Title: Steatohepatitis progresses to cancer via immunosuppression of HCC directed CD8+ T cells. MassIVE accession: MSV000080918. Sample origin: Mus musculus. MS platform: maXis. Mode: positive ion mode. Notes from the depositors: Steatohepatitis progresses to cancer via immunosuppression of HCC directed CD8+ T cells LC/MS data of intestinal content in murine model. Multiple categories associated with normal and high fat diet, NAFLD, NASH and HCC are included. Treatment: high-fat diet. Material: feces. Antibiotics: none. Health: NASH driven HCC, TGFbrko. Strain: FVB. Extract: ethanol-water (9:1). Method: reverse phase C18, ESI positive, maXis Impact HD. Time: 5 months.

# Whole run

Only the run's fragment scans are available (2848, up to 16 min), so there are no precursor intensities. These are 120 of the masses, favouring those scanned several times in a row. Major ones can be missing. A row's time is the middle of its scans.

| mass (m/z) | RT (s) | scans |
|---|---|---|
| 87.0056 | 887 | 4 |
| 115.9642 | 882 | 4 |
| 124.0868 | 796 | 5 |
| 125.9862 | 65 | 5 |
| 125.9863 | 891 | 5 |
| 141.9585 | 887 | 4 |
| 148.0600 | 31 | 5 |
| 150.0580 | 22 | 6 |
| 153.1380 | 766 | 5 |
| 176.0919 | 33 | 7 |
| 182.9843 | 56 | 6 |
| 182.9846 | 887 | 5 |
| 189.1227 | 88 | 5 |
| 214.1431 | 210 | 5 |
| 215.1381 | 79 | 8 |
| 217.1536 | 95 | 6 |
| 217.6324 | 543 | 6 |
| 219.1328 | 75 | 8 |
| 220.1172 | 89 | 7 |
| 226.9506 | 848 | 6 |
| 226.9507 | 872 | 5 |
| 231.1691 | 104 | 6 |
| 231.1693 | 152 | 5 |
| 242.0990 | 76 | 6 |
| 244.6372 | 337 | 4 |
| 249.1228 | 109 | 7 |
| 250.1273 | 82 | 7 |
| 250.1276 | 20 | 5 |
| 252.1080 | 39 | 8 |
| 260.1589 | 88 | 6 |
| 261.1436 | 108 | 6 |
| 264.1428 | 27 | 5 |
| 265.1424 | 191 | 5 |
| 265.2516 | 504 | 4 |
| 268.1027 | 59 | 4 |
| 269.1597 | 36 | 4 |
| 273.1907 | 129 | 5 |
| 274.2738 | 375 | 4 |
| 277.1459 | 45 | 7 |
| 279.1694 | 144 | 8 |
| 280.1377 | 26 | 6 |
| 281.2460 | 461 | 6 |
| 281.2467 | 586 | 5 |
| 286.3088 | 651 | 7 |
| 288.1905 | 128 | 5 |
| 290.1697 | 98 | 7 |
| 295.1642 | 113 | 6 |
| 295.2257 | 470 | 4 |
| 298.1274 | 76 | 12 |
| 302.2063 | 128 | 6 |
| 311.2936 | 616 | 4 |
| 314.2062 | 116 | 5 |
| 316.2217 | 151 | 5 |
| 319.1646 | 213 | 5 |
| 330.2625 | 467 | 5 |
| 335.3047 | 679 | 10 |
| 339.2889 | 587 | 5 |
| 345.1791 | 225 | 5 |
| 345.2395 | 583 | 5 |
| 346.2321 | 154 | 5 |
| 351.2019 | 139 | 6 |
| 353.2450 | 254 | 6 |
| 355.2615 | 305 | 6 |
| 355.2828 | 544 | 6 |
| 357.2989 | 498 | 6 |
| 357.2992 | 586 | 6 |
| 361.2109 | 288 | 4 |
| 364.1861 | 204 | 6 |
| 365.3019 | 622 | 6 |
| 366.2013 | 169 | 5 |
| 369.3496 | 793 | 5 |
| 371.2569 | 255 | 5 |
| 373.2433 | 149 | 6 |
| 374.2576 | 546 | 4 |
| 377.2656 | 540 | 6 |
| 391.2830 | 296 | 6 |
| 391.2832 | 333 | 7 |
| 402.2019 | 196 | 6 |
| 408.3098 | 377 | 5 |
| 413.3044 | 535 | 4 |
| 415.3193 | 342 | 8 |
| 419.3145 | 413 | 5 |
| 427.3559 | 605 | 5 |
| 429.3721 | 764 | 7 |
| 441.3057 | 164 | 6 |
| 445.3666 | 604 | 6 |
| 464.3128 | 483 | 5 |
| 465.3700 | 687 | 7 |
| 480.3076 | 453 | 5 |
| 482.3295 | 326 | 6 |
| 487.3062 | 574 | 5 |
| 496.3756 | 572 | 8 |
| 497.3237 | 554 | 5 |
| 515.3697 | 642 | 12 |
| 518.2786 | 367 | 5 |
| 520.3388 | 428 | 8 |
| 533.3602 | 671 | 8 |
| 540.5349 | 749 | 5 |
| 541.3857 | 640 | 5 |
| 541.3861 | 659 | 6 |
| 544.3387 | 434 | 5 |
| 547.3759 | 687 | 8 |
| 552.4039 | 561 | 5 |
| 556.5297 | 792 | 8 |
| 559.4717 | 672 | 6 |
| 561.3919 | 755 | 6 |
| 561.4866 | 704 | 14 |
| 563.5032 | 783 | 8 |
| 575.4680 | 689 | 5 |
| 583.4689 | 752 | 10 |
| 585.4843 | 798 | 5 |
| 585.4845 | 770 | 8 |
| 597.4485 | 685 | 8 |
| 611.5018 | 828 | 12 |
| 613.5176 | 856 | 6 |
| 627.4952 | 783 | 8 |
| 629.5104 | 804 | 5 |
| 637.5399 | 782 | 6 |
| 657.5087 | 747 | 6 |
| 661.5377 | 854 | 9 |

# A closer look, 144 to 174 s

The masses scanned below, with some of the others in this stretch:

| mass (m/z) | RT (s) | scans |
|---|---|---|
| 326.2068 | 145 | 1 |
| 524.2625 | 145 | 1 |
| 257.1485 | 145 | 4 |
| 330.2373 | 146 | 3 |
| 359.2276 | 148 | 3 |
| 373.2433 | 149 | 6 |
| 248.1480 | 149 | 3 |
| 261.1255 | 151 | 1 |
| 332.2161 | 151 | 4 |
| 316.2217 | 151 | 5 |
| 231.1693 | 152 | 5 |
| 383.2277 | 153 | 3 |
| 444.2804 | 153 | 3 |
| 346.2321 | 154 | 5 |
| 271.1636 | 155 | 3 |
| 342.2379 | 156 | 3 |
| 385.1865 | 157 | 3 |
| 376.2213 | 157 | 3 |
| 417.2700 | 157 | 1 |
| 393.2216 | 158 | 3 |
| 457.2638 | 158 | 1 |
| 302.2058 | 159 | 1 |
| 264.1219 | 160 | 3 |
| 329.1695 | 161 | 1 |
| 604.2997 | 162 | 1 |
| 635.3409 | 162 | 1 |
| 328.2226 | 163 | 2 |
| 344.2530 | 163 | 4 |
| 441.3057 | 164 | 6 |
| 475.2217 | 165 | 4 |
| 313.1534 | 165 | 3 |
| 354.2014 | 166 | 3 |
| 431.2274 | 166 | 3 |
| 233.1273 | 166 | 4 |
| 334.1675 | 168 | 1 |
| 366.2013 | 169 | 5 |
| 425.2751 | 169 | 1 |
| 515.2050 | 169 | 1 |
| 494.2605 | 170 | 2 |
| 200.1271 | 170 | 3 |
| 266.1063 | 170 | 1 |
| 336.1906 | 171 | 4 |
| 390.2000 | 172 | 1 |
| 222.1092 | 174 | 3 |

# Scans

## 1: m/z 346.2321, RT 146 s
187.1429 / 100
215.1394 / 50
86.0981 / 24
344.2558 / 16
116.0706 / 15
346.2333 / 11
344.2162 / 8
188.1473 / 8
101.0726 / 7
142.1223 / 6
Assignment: Ion formula probably C16H32N3O5+. This scan alone may not settle the call.
Annotated peaks: 116.0706: C5H10NO2+ | 142.1223: C8H16NO+ | 187.1429: C9H19N2O2+ | 215.1394: C10H19N2O3+ | 346.2333: precursor
Ranked candidates for C16H31N3O5 [M+H]+: Thr-Leu-Leu, CC(C)CC(NC(=O)C(CC(C)C)NC(=O)C(N)C(C)O)C(=O)O: 7% | Thr-Ile-Leu, CCC(C)C(NC(=O)C(N)C(C)O)C(=O)NC(CC(C)C)C(=O)O: 7% | Thr-Ile-Ile, CCC(C)C(NC(=O)C(NC(=O)C(N)C(C)O)C(C)CC)C(=O)O: 6% | Thr-Leu-Ile, CCC(C)C(NC(=O)C(CC(C)C)NC(=O)C(N)C(C)O)C(=O)O: 5% | other: 75%

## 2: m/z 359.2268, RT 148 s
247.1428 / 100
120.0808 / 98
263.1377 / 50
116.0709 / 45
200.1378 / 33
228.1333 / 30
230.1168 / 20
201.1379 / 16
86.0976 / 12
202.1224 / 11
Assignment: Ion formula probably C16H31N4O5+.
Annotated peaks: 86.0976: C5H12N+ | 116.0709: C5H10NO2+ | 120.0808: C8H10N+ | 200.1378: C9H18N3O2+ | 201.1379: C13H17N2+ | 202.1224: C13H16NO+ | 228.1333: C10H18N3O3+ | 230.1168: C14H16NO2+ | 247.1428: C14H19N2O2+ | 263.1377: C14H19N2O3+

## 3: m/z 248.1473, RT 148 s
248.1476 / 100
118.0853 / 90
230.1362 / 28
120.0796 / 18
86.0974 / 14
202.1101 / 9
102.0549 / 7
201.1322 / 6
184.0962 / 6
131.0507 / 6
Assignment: Ion formula probably C11H22NO5+. This scan alone may not settle the call.
Annotated peaks: 86.0974: C5H12N+ | 102.0549: C4H8NO2+ | 118.0853: C5H12NO2+ | 120.0796: C8H10N+ | 184.0962: C9H14NO3+ | 248.1476: precursor

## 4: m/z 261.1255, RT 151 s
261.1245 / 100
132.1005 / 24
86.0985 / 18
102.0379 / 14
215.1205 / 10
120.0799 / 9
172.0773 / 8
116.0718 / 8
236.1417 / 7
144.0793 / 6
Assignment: Ion formula probably C11H21N2O3S+. This scan alone may not settle the call.

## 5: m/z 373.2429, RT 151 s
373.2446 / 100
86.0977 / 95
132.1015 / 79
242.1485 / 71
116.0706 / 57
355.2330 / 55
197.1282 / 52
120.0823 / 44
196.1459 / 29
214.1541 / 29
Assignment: Ion C17H33N4O5+, likely [M+H]+ of C17H32N4O5; structure open.
Annotated peaks: 116.0706: C5H10NO2+ | 132.1015: C6H14NO2+ | 197.1282: C10H17N2O2+ | 214.1541: C10H20N3O2+ | 242.1485: C11H20N3O3+ | 355.2330: C17H31N4O4+ (loss of H2O) | 373.2446: precursor

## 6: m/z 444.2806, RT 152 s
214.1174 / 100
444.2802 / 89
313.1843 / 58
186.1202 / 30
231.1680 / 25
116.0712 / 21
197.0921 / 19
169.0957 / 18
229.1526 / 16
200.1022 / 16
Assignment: Ion C20H38N5O6+, likely [M+H]+ of C20H37N5O6; structure open.
Annotated peaks: 116.0712: C5H10NO2+ | 197.0921: C9H13N2O3+ | 200.1022: C8H14N3O3+ | 214.1174: C9H16N3O3+ | 313.1843: C14H25N4O4+ | 444.2802: precursor

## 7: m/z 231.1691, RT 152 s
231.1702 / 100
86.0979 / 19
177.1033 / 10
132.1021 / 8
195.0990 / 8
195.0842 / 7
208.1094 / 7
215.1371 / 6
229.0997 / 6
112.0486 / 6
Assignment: Ion formula probably C11H23N2O3+.

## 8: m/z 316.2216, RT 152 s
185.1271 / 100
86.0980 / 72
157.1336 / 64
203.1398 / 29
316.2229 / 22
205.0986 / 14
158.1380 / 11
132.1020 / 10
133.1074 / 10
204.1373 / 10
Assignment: Ion formula probably C15H30N3O4+. This scan alone may not settle the call.
Annotated peaks: 132.1020: C6H14NO2+ | 157.1336: C8H17N2O+ | 185.1271: C9H17N2O2+ | 203.1398: C9H19N2O3+ | 204.1373: C13H18NO+ | 316.2229: precursor
Ranked candidates for C15H29N3O4 [M+H]+: Leu-Ala-Leu, CC(C)CC(N)C(=O)NC(C)C(=O)NC(CC(C)C)C(=O)O: 11% | Ala-Ile-Ile, CCC(C)C(NC(=O)C(NC(=O)C(C)N)C(C)CC)C(=O)O: 3% | Ile-Ala-Ile, CCC(C)C(N)C(=O)NC(C)C(=O)NC(C(=O)O)C(C)CC: 3% | other: 83%

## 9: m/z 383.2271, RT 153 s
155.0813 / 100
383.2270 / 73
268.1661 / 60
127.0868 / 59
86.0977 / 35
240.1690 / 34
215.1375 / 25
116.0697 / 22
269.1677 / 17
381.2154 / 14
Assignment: Ion C18H31N4O5+, likely [M+H]+ of C18H30N4O5; structure open.
Annotated peaks: 116.0697: C5H10NO2+ | 127.0868: C6H11N2O+ | 155.0813: C7H11N2O2+ | 215.1375: C10H19N2O3+ | 240.1690: C12H22N3O2+ | 268.1661: C13H22N3O3+ | 383.2270: precursor

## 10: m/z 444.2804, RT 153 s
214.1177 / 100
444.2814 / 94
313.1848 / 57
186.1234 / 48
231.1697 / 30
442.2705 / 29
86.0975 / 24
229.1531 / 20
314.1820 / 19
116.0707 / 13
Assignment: Ion C20H38N5O6+, likely [M+H]+ of C20H37N5O6; structure open.
Annotated peaks: 86.0975: C5H12N+ | 116.0707: C5H10NO2+ | 186.1234: C8H16N3O2+ | 214.1177: C9H16N3O3+ | 231.1697: C11H23N2O3+ | 313.1848: C14H25N4O4+ | 314.1820: C13H24N5O4+ | 444.2814: precursor

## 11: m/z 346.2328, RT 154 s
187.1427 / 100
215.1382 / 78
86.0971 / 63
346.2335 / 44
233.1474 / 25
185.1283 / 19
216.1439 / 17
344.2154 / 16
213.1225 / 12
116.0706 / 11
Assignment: Ion C16H32N3O5+, likely [M+H]+ of C16H31N3O5; structure open.
Annotated peaks: 86.0971: C5H12N+ | 116.0706: C5H10NO2+ | 185.1283: C9H17N2O2+ | 187.1427: C9H19N2O2+ | 213.1225: C10H17N2O3+ | 215.1382: C10H19N2O3+ | 233.1474: C10H21N2O4+ | 346.2335: precursor

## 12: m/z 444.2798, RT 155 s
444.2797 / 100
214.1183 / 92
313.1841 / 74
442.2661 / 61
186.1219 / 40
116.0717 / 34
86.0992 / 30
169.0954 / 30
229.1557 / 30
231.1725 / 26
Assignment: Ion C20H38N5O6+, likely [M+H]+ of C20H37N5O6; structure open. This scan alone may not settle the call.
Annotated peaks: 116.0717: C5H10NO2+ | 214.1183: C9H16N3O3+ | 229.1557: C11H21N2O3+ | 313.1841: C14H25N4O4+ | 444.2797: precursor

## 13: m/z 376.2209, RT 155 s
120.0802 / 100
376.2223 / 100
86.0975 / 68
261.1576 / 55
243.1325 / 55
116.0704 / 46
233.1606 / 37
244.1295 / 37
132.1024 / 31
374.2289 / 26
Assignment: [M+H]+ of C20H29N3O4; a weak lead is Leu-Phe-Pro, CC(C)CC(N)C(=O)NC(Cc1ccccc1)C(=O)N1CCCC1C(=O)O or something close to it.
Annotated peaks: 86.0975: C5H12N+ | 116.0704: C5H10NO2+ | 120.0802: C8H10N+ | 132.1024: C6H14NO2+ | 243.1325: C11H19N2O4+ | 244.1295: C10H18N3O4+ | 261.1576: C15H21N2O2+ | 376.2223: precursor
Ranked candidates for C20H29N3O4 [M+H]+: Leu-Phe-Pro, CC(C)CC(N)C(=O)NC(Cc1ccccc1)C(=O)N1CCCC1C(=O)O: 8% | Phe-Ile-Pro, CCC(C)C(NC(=O)C(N)Cc1ccccc1)C(=O)N1CCCC1C(=O)O: 6% | Phe-Leu-Pro, CC(C)CC(NC(=O)C(N)Cc1ccccc1)C(=O)N1CCCC1C(=O)O: 4% | Ile-Phe-Pro, CCC(C)C(N)C(=O)NC(Cc1ccccc1)C(=O)N1CCCC1C(=O)O: 3% | other: 79%

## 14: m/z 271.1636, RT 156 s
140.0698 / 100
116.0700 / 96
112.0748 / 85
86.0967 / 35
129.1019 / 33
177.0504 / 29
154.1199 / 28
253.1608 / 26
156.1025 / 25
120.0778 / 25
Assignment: Candidate ion formulas, none certain: C13H23N2O4+, score 0.78. If right, neutral C13H22N2O4, [M+H]+. Under C13H23N2O4+: peaks explained: 156.1025 C8H14NO2+, 140.0698 C7H10NO2+, 129.1019 C6H13N2O+, 116.0700 C5H10NO2+, 112.0748 C6H10NO+, 86.0967 C5H12N+.

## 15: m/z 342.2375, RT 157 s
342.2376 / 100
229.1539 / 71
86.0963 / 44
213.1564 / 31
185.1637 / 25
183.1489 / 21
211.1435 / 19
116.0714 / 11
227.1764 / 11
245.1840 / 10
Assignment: [M+H]+ of C17H31N3O4; a weak lead is diprotin A, CCC(C)C(N)C(=O)N1CCCC1C(=O)NC(C(=O)O)C(C)CC or something close to it.
Annotated peaks: 86.0963: C5H12N+ | 116.0714: C5H10NO2+ | 183.1489: C10H19N2O+ | 185.1637: C10H21N2O+ | 211.1435: C11H19N2O2+ | 227.1764: C12H23N2O2+ | 229.1539: C11H21N2O3+ | 245.1840: C12H25N2O3+ (loss of C5H7NO) | 342.2376: precursor
Ranked candidates for C17H31N3O4 [M+H]+: diprotin A, CCC(C)C(N)C(=O)N1CCCC1C(=O)NC(C(=O)O)C(C)CC: 15% | other: 85%

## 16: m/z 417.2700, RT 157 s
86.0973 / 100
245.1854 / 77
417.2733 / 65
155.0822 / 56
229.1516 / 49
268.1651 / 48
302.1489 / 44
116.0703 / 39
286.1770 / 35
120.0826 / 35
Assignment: Ion formula probably C19H37N4O6+.
Annotated peaks: 86.0973: C5H12N+ | 116.0703: C5H10NO2+ | 155.0822: C7H11N2O2+ | 245.1854: C12H25N2O3+ | 268.1651: C13H22N3O3+ | 417.2733: precursor

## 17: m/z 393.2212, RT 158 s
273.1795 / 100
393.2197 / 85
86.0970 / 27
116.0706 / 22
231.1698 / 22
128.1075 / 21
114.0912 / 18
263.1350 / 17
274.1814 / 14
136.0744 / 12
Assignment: Losses from the precursor: C6H10O5 to 231.1698. By mass alone: 128.1075 C7H14NO+, 116.0706 C5H10NO2+, 86.0970 C5H12N+. Often a marker: 86.0970 (leucine or isoleucine immonium); isomers are possible.

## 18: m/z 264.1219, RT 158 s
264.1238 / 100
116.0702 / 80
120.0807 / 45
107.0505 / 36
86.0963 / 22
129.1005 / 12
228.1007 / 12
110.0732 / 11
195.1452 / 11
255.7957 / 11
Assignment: Ion C14H18NO4+, likely [M+H]+ of C14H17NO4; structure open. Likely class: Carboxylic acids and derivatives.
Annotated peaks: 86.0963: C5H12N+ | 116.0702: C5H10NO2+ | 120.0807: C8H10N+ | 228.1007: C14H14NO2+ (loss of 2 H2O) | 264.1238: precursor

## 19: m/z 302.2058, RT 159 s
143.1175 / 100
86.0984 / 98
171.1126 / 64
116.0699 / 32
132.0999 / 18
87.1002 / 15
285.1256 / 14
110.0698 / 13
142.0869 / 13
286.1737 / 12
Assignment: Ion C14H28N3O4+, likely [M+H]+ of C14H27N3O4; structure open. This scan alone may not settle the call.
Annotated peaks: 110.0698: C5H8N3+ | 116.0699: C5H10NO2+ | 142.0869: C7H12NO2+ | 143.1175: C7H15N2O+ | 171.1126: C8H15N2O2+ | 286.1737: C13H24N3O4+ (loss of CH4)
Ranked candidates for C14H27N3O4 [M+H]+: Gly-Leu-Ile, CCC(C)C(NC(=O)C(CC(C)C)NC(=O)CN)C(=O)O: 6% | Gly-Leu-Leu, CC(C)CC(NC(=O)C(CC(C)C)NC(=O)CN)C(=O)O: 5% | CC(C)CC(N)C(=O)NCC(=O)NC(CC(C)C)C(=O)O: 4% | Gly-Ile-Leu, CCC(C)C(NC(=O)CN)C(=O)NC(CC(C)C)C(=O)O: 4% | Gly-Ile-Ile, CCC(C)C(NC(=O)C(NC(=O)CN)C(C)CC)C(=O)O: 4% | other: 77%

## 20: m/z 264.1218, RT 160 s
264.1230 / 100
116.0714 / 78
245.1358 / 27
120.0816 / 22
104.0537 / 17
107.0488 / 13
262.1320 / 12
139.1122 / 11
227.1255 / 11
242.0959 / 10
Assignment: Ion C14H18NO4+, likely [M+H]+ of C14H17NO4; structure open.
Annotated peaks: 107.0488: C7H7O+ | 116.0714: C5H10NO2+ | 120.0816: C8H10N+ | 139.1122: C9H15O+ | 264.1230: precursor

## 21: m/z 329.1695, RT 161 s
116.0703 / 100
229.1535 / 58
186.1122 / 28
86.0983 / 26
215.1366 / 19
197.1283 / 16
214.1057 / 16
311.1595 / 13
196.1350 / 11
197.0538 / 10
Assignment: Ion C15H25N2O6+, likely [M+H]+ of C15H24N2O6; structure open. Likely class: Carboxylic acids and derivatives.
Annotated peaks: 116.0703: C5H10NO2+ | 186.1122: C9H16NO3+ | 197.0538: C8H9N2O4+ | 197.1283: C10H17N2O2+ | 214.1057: C10H16NO4+ | 229.1535: C11H21N2O3+ | 311.1595: C15H23N2O5+ (loss of H2O)

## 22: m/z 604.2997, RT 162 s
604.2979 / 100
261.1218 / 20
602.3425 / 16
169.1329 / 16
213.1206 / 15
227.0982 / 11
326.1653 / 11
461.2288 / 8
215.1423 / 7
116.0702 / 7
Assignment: [M+H]+ of C29H41N5O9; a weak lead is beta-casochemotide-1, CC(C)C(NC(=O)C1CCCN1C(=O)C(N)Cc1ccc(O)cc1)C(=O)NC(CCC(=O)O)C(=O)N1CCCC1C(=O)O or something close to it. This scan alone may not settle the call.
Annotated peaks: 116.0702: C5H10NO2+ | 169.1329: C9H17N2O+ | 213.1206: C5H17N4O5+ | 215.1423: C15H19O+ | 227.0982: C5H15N4O6+ | 261.1218: C14H17N2O3+ | 461.2288: C24H33N2O7+ | 604.2979: precursor

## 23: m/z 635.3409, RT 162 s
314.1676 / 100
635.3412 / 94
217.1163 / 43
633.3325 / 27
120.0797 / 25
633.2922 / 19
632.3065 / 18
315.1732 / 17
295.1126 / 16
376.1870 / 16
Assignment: Ion formula probably C30H47N6O9+. This scan alone may not settle the call.
Annotated peaks: 120.0797: C8H10N+ | 314.1676: C9H24N5O7+ | 376.1870: C19H26N3O5+ | 635.3412: precursor

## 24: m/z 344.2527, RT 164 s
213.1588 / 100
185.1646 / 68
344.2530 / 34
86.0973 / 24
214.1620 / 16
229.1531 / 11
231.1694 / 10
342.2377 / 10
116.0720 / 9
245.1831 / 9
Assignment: [M+H]+ of C17H33N3O4; a weak lead is Ile-Val-Leu, CCC(C)C(N)C(=O)NC(C(=O)NC(CC(C)C)C(=O)O)C(C)C or something close to it.
Annotated peaks: 86.0973: C5H12N+ | 185.1646: C10H21N2O+ | 213.1588: C11H21N2O2+ | 229.1531: C11H21N2O3+ | 231.1694: C11H23N2O3+ | 344.2530: precursor

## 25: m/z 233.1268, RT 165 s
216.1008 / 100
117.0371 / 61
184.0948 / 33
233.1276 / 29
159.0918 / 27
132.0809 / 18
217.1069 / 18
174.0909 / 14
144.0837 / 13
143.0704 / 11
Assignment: Likely Tryptophan ethyl ester, CCOC(=O)C(N)Cc1c[nH]c2ccccc12 (C13H16N2O2, [M+H]+). Likely class: Carboxylic acids and derivatives. This scan alone may not settle the call.
Annotated peaks: 132.0809: C9H10N+ from *Cc1c[nH]c2ccccc12 | 159.0918: C10H11N2+ tryptophan immonium | 174.0909: C11H12NO+ (loss of C2H5NO) | 216.1008: C13H14NO2+ (loss of NH3) | 233.1276: precursor
Ranked candidates for C13H16N2O2 [M+H]+: Tryptophan ethyl ester, CCOC(=O)C(N)Cc1c[nH]c2ccccc12: 79% | other: 21%

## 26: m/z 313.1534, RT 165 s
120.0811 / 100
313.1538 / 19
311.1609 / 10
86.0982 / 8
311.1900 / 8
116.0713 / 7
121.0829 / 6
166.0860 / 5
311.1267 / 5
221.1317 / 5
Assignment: [M+H]+ of C18H20N2O3; a weak lead is Phe-Phe, NC(Cc1ccccc1)C(=O)NC(Cc1ccccc1)C(=O)O or something close to it. Likely class: Carboxylic acids and derivatives.
Annotated peaks: 116.0713: C5H10NO2+ | 120.0811: C8H10N+ | 166.0860: C9H12NO2+ | 221.1317: C17H17+ (loss of CH4N2O3) | 313.1538: precursor

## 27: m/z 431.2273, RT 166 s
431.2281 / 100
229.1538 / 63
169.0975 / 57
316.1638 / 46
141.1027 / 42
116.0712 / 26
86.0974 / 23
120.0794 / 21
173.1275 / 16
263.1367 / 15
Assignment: Ion formula probably C22H31N4O5+.
Annotated peaks: 86.0974: C5H12N+ | 116.0712: C5H10NO2+ | 120.0794: C8H10N+ | 141.1027: C7H13N2O+ | 169.0975: C8H13N2O2+ | 173.1275: C8H17N2O2+ | 229.1538: C11H21N2O3+ | 316.1638: C17H22N3O3+ | 431.2281: precursor

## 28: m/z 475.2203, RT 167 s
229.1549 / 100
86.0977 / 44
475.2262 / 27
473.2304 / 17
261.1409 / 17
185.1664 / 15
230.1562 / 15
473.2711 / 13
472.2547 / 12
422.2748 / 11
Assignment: Ion C20H35N4O7S+, likely [M+H]+ of C20H34N4O7S; structure open. This scan alone may not settle the call.
Annotated peaks: 229.1549: C11H21N2O3+ | 261.1409: C15H21N2S+ | 475.2262: precursor
Ranked candidates for C20H34N4O7S [M+H]+: CCC(C)C(NC(=O)C1CCCN1C(=O)C(CCSC)NC(=O)C(N)CC(=O)O)C(=O)O (in silico): 8% | CSCCC(NC(=O)C(N)CC(=O)O)C(=O)N1CCCC1C(=O)NC(CC(C)C)C(=O)O (in silico): 3% | other: 89%

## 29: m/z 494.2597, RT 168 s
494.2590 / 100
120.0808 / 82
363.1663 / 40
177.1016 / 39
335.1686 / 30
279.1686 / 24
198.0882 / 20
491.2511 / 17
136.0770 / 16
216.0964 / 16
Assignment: Ion C23H36N5O7+, likely [M+H]+ of C23H35N5O7; structure open. Likely class: Polypeptides.
Annotated peaks: 120.0808: C8H10N+ | 177.1016: C10H13N2O+ | 216.0964: C8H14N3O4+ | 363.1663: C17H23N4O5+ | 494.2590: precursor

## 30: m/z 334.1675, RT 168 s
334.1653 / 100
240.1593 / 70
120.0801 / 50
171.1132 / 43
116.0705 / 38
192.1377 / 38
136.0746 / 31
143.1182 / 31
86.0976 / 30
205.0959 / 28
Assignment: Ion formula C15H28NO5S+; adduct and structure open. This scan alone may not settle the call.

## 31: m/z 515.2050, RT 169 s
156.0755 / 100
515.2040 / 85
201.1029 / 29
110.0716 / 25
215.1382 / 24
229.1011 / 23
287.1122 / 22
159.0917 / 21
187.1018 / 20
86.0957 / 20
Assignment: By mass alone: 86.0957 C5H12N+. Often a marker: 86.0957 (leucine or isoleucine immonium); isomers are possible.

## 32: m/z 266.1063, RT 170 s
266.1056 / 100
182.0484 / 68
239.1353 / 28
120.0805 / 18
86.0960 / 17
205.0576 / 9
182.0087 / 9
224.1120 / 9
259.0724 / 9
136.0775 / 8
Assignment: Ion formula probably C11H16N5OS+.
Annotated peaks: 86.0960: C5H12N+ | 120.0805: C8H10N+ | 182.0484: C6H8N5S+ (loss of C5H8O) | 266.1056: precursor
Ranked candidates for C11H15N5OS [M+H]+: CSc1nc(NCC=C(C)CO)c2[nH]cnc2n1: 48% | other: 52%

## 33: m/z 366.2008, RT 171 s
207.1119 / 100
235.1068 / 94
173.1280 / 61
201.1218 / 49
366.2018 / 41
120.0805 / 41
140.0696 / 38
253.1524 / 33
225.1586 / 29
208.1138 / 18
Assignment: [M+H]+ of C18H27N3O5; a weak lead is Ser-Phe-Leu, CC(C)CC(NC(=O)C(Cc1ccccc1)NC(=O)C(N)CO)C(=O)O or something close to it. Likely class: Polypeptides.
Annotated peaks: 120.0805: C8H10N+ | 140.0696: C7H10NO2+ | 173.1280: C8H17N2O2+ | 201.1218: C9H17N2O3+ | 207.1119: C11H15N2O2+ | 225.1586: C12H21N2O2+ | 235.1068: C12H15N2O3+ | 253.1524: C13H21N2O3+ | 366.2018: precursor
Ranked candidates for C18H27N3O5 [M+H]+: Ser-Phe-Leu, CC(C)CC(NC(=O)C(Cc1ccccc1)NC(=O)C(N)CO)C(=O)O: 18% | Ser-Phe-Ile, CCC(C)C(NC(=O)C(Cc1ccccc1)NC(=O)C(N)CO)C(=O)O: 13% | other: 69%

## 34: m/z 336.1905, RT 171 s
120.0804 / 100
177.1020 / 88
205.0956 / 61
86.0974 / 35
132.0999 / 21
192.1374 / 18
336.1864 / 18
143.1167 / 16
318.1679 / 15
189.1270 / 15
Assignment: Ion C17H26N3O4+, likely [M+H]+ of C17H25N3O4; structure open.
Annotated peaks: 86.0974: C5H12N+ | 120.0804: C8H10N+ | 143.1167: C7H15N2O+ | 177.1020: C10H13N2O+ | 189.1270: C13H17O+ | 192.1374: C12H18NO+ | 205.0956: C11H13N2O2+
Ranked candidates for C17H25N3O4 [M+H]+: Phe-Gly-Leu, CC(C)CC(NC(=O)CNC(=O)C(N)Cc1ccccc1)C(=O)O: 19% | Gly-Phe-Leu, CC(C)CC(NC(=O)C(Cc1ccccc1)NC(=O)CN)C(=O)O: 17% | Leu-Gly-Phe, CC(C)CC(N)C(=O)NCC(=O)NC(Cc1ccccc1)C(=O)O: 7% | Gly-Leu-Phe, CC(C)CC(NC(=O)CN)C(=O)NC(Cc1ccccc1)C(=O)O: 5% | Phe-Gly-Ile, CCC(C)C(NC(=O)CNC(=O)C(N)Cc1ccccc1)C(=O)O: 5% | other: 47%

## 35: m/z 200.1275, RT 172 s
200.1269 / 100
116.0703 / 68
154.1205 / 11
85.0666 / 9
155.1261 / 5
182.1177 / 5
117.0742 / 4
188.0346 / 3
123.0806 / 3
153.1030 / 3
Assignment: Ion C10H18NO3+, likely [M+H]+ of C10H17NO3; structure open. This scan alone may not settle the call.
Annotated peaks: 116.0703: C5H10NO2+ (loss of C5H8O) | 182.1177: C10H16NO2+ (loss of H2O) | 200.1269: precursor

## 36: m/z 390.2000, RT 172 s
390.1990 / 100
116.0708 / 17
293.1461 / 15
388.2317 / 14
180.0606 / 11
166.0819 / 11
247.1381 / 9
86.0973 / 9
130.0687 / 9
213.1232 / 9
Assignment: By mass alone: 116.0708 C5H10NO2+, 86.0973 C5H12N+. Often a marker: 86.0973 (leucine or isoleucine immonium); isomers are possible.

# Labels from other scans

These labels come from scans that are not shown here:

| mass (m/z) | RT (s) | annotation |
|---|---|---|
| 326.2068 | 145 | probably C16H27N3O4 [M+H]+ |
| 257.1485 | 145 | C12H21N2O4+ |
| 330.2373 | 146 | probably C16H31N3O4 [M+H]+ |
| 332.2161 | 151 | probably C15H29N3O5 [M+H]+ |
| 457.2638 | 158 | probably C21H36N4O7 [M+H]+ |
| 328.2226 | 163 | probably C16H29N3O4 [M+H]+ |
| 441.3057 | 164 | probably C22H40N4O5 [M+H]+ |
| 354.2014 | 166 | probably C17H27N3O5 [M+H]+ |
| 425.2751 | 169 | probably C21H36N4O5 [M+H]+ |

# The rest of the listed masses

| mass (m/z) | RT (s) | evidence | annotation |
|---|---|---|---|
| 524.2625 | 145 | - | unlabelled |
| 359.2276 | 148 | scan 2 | tentatively C16H31N4O5+ |
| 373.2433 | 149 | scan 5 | probably C17H32N4O5 [M+H]+ |
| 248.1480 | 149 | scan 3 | tentatively C11H22NO5+ |
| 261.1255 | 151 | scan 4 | tentatively C11H21N2O3S+ |
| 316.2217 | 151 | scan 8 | tentatively C15H30N3O4+ |
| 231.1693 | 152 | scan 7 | tentatively C11H23N2O3+ |
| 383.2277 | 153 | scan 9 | probably C18H30N4O5 [M+H]+ |
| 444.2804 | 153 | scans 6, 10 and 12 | probably C20H37N5O6 [M+H]+ |
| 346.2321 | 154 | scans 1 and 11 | probably C16H31N3O5 [M+H]+ |
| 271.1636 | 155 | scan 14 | unlabelled |
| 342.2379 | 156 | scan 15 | tentatively diprotin A or an isomer, C17H31N3O4 [M+H]+ |
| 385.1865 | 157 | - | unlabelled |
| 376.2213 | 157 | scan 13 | tentatively Leu-Phe-Pro or an isomer, C20H29N3O4 [M+H]+ |
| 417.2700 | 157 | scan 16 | tentatively C19H37N4O6+ |
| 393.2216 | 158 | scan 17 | unlabelled |
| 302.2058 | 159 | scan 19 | probably C14H27N3O4 [M+H]+ |
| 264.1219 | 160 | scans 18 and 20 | probably C14H17NO4 [M+H]+ |
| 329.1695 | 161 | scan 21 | probably C15H24N2O6 [M+H]+ |
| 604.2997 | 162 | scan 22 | tentatively beta-casochemotide-1 or an isomer, C29H41N5O9 [M+H]+ |
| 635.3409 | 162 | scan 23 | tentatively C30H47N6O9+ |
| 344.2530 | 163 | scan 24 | tentatively Ile-Val-Leu or an isomer, C17H33N3O4 [M+H]+ |
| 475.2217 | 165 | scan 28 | probably C20H34N4O7S [M+H]+ |
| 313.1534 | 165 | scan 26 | tentatively Phe-Phe or an isomer, C18H20N2O3 [M+H]+ |
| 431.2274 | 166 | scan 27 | tentatively C22H31N4O5+ |
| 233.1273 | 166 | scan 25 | likely Tryptophan ethyl ester, C13H16N2O2 [M+H]+ |
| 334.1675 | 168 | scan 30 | probably C15H28NO5S+ |
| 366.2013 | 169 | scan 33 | tentatively Ser-Phe-Leu or an isomer, C18H27N3O5 [M+H]+ |
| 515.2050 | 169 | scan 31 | unlabelled |
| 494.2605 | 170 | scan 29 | probably C23H35N5O7 [M+H]+ |
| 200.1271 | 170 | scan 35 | probably C10H17NO3 [M+H]+ |
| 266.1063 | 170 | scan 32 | tentatively C11H16N5OS+ |
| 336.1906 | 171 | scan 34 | probably C17H25N3O4 [M+H]+ |
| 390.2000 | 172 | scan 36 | unlabelled |
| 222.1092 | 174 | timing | probably [M+Na]+ of the molecule that gives 200.1271 (C10H17NO3) |

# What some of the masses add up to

- At 170 s, 2 masses probably come from one molecule, C10H17NO3: 200.1271 [M+H]+ and 222.1092 [M+Na]+.